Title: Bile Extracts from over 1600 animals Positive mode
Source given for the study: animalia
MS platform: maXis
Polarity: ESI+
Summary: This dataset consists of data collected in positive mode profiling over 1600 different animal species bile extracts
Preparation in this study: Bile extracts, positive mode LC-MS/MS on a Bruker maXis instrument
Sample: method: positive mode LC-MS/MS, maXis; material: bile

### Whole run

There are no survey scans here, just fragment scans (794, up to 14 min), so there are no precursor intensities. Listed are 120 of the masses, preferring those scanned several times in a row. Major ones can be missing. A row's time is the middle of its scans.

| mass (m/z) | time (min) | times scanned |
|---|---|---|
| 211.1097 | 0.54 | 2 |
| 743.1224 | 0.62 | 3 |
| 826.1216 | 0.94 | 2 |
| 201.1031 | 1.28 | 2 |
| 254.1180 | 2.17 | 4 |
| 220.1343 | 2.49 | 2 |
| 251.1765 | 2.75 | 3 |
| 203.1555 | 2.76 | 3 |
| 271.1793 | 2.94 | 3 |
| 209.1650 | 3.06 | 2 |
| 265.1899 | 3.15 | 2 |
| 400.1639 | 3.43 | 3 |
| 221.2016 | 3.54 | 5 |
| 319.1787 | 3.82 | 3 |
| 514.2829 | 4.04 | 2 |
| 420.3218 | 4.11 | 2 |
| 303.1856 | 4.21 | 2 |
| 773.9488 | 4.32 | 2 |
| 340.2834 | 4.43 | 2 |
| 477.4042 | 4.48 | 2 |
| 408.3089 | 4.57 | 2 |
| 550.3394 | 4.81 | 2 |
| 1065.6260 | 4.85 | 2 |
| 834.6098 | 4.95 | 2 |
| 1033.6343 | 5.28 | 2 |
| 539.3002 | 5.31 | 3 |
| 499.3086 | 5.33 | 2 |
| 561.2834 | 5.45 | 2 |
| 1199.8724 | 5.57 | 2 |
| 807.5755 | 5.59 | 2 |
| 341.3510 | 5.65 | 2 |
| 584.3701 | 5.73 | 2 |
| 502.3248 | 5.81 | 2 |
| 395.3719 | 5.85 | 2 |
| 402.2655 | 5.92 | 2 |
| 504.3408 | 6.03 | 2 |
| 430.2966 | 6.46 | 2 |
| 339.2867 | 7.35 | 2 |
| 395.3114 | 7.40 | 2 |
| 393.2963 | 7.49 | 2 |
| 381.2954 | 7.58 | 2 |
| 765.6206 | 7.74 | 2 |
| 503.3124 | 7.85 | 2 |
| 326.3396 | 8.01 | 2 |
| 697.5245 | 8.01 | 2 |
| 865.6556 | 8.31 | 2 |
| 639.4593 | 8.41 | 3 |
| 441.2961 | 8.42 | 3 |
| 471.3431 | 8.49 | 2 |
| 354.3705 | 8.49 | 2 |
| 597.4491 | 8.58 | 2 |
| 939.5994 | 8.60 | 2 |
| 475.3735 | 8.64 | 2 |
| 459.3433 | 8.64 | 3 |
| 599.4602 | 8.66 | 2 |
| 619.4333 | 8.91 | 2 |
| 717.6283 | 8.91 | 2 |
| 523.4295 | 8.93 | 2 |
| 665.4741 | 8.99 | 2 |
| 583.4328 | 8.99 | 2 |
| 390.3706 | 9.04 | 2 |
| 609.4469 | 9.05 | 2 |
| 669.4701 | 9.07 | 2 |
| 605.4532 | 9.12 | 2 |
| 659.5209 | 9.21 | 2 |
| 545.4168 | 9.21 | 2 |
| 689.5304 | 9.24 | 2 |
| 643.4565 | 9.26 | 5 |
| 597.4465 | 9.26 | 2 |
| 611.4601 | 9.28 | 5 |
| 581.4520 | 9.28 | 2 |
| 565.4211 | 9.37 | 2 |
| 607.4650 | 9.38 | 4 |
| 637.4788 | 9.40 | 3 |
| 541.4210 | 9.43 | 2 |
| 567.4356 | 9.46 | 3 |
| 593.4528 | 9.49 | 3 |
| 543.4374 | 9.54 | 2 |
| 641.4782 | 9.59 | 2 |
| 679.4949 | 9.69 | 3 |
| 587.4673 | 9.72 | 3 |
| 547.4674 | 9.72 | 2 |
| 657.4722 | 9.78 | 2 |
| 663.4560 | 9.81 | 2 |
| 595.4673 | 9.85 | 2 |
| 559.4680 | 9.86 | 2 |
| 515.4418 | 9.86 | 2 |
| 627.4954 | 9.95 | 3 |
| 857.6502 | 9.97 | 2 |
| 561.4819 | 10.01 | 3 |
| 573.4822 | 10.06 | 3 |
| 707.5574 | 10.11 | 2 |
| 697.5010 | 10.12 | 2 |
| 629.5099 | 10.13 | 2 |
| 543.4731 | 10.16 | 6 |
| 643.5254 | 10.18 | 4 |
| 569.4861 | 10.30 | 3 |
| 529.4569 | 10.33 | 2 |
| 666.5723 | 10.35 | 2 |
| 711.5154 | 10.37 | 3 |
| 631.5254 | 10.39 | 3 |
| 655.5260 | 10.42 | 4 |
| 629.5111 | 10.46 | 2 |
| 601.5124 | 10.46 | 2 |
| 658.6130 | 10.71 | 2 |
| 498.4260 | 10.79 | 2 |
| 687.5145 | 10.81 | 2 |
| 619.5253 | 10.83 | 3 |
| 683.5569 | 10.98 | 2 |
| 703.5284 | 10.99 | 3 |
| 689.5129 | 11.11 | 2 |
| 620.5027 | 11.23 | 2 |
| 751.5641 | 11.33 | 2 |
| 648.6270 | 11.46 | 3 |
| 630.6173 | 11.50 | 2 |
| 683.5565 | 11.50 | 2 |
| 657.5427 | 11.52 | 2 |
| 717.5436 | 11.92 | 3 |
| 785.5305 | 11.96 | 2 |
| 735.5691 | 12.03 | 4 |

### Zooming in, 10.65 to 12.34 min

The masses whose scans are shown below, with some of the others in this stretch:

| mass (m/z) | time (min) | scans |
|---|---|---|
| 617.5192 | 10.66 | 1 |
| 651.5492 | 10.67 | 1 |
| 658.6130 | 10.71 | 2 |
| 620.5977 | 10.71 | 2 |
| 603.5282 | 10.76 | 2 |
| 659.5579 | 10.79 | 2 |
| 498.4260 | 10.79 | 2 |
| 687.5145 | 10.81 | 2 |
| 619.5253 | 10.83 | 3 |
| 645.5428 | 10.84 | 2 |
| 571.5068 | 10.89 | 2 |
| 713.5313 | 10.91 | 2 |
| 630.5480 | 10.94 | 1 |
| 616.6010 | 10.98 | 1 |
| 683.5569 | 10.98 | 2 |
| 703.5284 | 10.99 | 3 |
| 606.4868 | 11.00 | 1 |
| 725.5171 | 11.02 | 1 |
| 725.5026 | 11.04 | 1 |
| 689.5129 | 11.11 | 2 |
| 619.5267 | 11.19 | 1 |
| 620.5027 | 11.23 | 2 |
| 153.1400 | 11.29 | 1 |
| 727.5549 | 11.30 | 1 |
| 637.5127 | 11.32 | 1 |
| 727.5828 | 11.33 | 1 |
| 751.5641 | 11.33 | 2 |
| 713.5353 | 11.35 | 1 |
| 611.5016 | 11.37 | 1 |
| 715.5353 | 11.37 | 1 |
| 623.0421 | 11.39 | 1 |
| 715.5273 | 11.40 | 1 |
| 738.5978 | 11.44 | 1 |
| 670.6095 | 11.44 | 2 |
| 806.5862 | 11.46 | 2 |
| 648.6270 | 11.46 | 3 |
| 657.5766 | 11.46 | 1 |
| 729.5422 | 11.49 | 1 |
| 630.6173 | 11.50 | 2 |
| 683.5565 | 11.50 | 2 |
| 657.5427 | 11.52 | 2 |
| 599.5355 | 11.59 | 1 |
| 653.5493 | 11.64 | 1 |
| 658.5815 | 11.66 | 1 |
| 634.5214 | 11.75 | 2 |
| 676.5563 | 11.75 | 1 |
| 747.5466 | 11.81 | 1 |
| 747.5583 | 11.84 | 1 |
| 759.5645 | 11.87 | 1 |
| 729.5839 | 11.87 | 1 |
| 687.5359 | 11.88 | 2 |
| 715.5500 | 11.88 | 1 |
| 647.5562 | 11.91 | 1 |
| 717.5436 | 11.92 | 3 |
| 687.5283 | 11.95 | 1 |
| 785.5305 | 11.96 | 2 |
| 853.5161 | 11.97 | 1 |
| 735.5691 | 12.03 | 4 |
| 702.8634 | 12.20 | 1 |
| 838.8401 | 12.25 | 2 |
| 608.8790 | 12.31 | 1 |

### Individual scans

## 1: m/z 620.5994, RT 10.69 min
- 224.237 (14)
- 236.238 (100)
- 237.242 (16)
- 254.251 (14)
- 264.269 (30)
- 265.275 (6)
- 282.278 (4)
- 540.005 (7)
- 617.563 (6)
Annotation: A weak lead: Cer 40:2;O2, C40H77NO3, [M+H]+. (p = 0.52).
Peaks:
- 282.278 = C18H36NO+
- 264.269 = C18H34N+
- 254.251 = C16H32NO+
- 236.238 = C16H30N+
- 224.237 = C15H30N+

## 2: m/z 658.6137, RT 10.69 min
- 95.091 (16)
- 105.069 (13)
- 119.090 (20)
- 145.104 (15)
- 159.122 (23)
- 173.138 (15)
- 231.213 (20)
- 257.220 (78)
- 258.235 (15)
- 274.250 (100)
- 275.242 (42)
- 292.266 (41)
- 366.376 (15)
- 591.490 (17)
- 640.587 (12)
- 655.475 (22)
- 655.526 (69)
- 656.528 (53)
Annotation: Tentative composition C43H80NO3+. Much of the strong signal is not assigned to this ion.

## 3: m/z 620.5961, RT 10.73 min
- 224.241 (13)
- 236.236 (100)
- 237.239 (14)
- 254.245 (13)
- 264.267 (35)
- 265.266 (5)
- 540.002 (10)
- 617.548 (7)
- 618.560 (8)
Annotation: A weak lead: Cer 40:2;O2, C40H77NO3, [M+H]+. (p = 0.52).
Peaks:
- 264.267 = C18H34N+
- 236.236 = C16H30N+

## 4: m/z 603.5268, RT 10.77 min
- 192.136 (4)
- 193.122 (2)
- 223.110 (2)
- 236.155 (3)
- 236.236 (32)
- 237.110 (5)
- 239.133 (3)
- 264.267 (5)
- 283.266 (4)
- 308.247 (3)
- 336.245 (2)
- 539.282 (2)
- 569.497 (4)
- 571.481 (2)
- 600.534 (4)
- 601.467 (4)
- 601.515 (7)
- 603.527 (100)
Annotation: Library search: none. Tentative formulas, best first: C34H71N2O6+ 0.16.

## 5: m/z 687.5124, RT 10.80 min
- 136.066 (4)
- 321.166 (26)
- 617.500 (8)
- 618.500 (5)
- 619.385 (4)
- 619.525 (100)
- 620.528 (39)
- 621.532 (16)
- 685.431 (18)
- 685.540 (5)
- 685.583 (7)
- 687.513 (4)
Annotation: Likely inorganic or metal-containing ion. (p = 0.80)

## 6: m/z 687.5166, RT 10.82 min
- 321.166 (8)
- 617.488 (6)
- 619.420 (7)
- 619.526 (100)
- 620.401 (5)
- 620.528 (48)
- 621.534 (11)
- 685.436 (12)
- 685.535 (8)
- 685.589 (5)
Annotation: Likely inorganic or metal-containing ion. (p = 0.80)

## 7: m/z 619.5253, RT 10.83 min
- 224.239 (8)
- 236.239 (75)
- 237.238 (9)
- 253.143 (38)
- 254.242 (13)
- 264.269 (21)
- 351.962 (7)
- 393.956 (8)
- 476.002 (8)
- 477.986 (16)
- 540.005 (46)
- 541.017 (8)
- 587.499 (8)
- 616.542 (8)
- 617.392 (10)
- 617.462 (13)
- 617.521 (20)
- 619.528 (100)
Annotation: Tentative composition C39H71O5+. This ion alone may not settle the call. Much of the strong signal is not assigned to this ion.

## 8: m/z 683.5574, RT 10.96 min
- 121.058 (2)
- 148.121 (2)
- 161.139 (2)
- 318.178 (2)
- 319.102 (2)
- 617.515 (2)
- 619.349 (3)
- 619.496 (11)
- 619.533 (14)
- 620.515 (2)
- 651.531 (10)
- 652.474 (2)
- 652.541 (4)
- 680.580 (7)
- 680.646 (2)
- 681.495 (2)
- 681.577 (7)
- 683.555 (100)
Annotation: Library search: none. No formula scored well. Mass differences fit CH4O to 651.531. Small ions: 161.139 C6H17N4O+.

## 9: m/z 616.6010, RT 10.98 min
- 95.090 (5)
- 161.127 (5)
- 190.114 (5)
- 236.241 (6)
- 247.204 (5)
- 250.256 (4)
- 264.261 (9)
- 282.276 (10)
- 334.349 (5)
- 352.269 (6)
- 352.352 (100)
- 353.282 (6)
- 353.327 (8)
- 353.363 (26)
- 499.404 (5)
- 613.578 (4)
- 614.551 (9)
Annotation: Tentative composition C41H78NO2+. This ion alone may not settle the call. Much of the strong signal is not assigned to this ion.

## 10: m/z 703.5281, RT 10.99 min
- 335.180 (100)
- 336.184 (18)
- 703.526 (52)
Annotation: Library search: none. Tentative formulas, best first: C39H76O8P+ 0.19.

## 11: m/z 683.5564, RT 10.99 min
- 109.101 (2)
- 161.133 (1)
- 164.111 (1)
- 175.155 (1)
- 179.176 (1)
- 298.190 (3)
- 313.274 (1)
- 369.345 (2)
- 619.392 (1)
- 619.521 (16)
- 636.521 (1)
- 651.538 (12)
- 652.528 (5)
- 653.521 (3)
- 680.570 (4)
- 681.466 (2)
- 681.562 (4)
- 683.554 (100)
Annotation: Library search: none. No formula scored well. Mass differences fit CH4O to 651.538.

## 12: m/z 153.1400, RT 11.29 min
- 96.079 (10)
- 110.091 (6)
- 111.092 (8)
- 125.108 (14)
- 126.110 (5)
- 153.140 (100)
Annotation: Composition C9H17N2+; not identified further. This scan alone may not settle the call. (p = 0.95).
Peaks:
- 153.140 = C9H17N2+ precursor
- 125.108 = C7H13N2+ loss of C2H4
- 111.092 = C6H11N2+ loss of C3H6

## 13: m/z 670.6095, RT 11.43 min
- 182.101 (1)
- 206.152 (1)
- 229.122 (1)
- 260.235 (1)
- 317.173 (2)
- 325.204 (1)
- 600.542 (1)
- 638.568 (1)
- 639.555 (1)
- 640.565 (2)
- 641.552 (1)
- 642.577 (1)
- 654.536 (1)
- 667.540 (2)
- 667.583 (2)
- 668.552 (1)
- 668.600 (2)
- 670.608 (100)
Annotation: Tentative composition C44H80NO3+. This scan alone may not settle the call.

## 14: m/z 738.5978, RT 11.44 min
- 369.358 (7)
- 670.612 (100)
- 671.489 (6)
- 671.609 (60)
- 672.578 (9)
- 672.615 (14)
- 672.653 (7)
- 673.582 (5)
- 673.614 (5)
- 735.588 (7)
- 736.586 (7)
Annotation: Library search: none. Tentative formulas, best first: C47H80NO5+ 0.11.

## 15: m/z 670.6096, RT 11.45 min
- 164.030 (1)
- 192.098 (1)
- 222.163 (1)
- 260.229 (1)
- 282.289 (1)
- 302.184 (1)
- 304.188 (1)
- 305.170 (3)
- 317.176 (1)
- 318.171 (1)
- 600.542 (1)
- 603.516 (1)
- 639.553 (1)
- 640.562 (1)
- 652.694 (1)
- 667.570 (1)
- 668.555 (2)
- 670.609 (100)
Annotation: Tentative composition C44H80NO3+. This scan alone may not settle the call.

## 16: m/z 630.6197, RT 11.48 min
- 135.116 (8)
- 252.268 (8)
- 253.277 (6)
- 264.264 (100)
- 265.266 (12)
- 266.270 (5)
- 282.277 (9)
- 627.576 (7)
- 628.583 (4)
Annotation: Tentative composition C42H80NO2+. This ion alone may not settle the call. Much of the strong signal is not assigned to this ion.

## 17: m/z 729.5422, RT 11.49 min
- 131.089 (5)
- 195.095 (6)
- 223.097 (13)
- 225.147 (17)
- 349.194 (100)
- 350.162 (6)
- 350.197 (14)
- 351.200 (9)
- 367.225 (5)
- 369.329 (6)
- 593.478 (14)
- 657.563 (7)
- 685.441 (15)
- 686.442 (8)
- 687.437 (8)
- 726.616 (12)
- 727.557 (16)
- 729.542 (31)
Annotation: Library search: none. Tentative formulas, best first: C41H78O8P+ 0.20.

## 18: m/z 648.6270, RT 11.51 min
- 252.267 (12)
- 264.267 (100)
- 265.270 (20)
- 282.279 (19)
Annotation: The fragments point to ceramide: Cer 18:1;O2/24:1, C42H81NO3, [M+H]+.
Peaks:
- 282.279 = C18H36NO+
- 264.267 = C18H34N+
- 252.267 = C17H34N+

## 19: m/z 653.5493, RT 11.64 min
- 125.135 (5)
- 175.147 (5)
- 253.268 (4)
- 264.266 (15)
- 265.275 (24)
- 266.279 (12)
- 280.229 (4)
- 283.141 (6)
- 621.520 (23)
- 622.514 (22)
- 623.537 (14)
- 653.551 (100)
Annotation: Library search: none. No formula scored well. Mass differences fit CH2O to 623.537, CH5N to 622.514.

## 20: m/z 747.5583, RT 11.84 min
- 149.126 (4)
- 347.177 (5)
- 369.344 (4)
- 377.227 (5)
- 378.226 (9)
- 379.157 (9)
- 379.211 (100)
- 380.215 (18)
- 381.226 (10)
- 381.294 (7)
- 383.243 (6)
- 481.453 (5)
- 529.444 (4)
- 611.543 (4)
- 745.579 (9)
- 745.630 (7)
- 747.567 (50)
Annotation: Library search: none. No formula scored well.

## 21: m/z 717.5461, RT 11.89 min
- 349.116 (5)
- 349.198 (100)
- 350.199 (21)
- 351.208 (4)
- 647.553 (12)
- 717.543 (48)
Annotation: Ion C45H74NaO5+, likely [M+Na]+ of C45H74O5; structure open. (p = 0.80). Class: Steroids and steroid derivatives.
Ranked candidates for C45H74O5 [M+Na]+:
- CCCCCC(O)C=CC1C(O)CC(O)C1CC=CCC(=O)OC1CCC2(C)C(=CCC3C2CCC2(C)C(C(C)CCCC(C)C)CCC32)C1 0.45
- something else 0.55

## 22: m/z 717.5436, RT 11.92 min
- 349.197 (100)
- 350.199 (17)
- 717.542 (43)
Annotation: Ion C45H74NaO5+, likely [M+Na]+ of C45H74O5; structure open.

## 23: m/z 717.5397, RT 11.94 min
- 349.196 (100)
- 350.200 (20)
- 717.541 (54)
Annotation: Ion C45H74NaO5+, likely [M+Na]+ of C45H74O5; structure open.

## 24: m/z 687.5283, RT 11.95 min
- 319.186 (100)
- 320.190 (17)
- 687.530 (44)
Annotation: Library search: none. Tentative formulas, best first: C39H76O7P+ 0.24.

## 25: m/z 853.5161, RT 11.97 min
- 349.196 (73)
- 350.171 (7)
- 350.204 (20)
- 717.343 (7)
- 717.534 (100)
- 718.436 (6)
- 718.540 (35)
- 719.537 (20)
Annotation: Tentative composition C48H79KO8P+. This ion alone may not settle the call.

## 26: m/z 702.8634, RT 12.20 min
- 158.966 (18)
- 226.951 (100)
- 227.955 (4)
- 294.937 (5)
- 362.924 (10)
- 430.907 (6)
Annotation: Likely salt cluster ion. This scan alone may not settle the call. (p = 0.58)

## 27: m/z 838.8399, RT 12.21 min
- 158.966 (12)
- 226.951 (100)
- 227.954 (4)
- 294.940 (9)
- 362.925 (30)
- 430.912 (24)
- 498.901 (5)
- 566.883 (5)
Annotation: Likely salt cluster ion. (p = 0.89)

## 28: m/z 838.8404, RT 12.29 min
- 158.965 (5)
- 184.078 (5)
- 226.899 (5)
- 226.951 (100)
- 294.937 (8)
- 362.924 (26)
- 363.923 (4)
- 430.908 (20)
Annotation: Likely salt cluster ion. (p = 0.89)

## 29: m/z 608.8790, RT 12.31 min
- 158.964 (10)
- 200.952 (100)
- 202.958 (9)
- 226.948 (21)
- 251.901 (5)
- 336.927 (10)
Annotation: Likely inorganic or metal-containing ion. (p = 0.80)

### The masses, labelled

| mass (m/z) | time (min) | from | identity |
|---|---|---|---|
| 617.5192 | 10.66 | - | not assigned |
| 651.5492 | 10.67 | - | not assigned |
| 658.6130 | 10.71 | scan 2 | tentatively C43H80NO3+ (the spectrum may be mixed) |
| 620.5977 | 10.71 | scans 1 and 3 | tentatively Cer 40:2;O2, C40H77NO3 [M+H]+ |
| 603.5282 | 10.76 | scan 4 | not assigned |
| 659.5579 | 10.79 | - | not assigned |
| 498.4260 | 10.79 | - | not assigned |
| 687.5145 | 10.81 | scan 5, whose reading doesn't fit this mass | not assigned |
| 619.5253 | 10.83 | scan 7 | tentatively C39H71O5+ (the spectrum may be mixed) |
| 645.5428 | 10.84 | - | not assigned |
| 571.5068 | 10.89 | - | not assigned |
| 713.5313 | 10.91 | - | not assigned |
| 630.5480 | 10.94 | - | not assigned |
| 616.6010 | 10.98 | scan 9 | tentatively C41H78NO2+ (the spectrum may be mixed) |
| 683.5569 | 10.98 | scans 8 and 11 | not assigned |
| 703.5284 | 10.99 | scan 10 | not assigned |
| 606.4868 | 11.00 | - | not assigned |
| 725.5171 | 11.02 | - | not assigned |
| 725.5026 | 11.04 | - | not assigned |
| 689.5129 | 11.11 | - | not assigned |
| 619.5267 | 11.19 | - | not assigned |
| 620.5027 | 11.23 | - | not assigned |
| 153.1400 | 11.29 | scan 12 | probably C9H17N2+ |
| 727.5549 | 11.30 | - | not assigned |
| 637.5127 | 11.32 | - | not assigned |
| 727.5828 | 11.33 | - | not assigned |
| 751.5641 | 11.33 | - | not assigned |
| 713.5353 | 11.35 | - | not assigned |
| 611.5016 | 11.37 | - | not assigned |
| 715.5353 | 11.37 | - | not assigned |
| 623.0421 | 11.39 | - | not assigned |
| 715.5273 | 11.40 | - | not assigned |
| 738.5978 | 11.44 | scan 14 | not assigned |
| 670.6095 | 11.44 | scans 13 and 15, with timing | tentatively C44H80NO3+, though it may just be [M+Na]+ of the molecule that gives 648.6270 (Cer 18:1;O2/24:1) |
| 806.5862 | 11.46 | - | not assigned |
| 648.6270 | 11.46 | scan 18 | Cer 18:1;O2/24:1, C42H81NO3 [M+H]+ |
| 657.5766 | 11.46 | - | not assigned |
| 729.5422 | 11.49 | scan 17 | not assigned |
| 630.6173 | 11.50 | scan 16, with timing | probably [M+H-H2O]+ of the molecule that gives 648.6270 (Cer 18:1;O2/24:1) |
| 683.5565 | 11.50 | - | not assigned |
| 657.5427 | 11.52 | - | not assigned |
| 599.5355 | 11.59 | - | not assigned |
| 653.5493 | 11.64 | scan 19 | not assigned |
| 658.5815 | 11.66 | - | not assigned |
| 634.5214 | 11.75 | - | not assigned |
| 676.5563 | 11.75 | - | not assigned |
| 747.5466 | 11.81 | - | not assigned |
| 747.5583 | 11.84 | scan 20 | not assigned |
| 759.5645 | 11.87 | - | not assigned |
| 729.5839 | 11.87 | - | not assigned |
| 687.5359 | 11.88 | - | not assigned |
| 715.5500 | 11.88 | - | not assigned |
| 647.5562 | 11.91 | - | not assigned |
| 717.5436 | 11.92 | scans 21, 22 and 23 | probably C45H74O5 [M+Na]+ |
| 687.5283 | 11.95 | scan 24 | not assigned |
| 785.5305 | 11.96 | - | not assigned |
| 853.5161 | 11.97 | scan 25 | tentatively C48H79KO8P+ |
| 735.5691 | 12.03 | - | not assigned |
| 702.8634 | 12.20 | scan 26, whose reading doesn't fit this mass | not assigned |
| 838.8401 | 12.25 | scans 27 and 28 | probably a salt cluster ion |
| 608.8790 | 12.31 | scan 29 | probably an inorganic or metal-containing ion |

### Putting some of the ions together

- At 11.46 min, 2 masses probably come from one molecule, Cer 18:1;O2/24:1 (C42H81NO3): 648.6270 [M+H]+ and 630.6173 [M+H-H2O]+.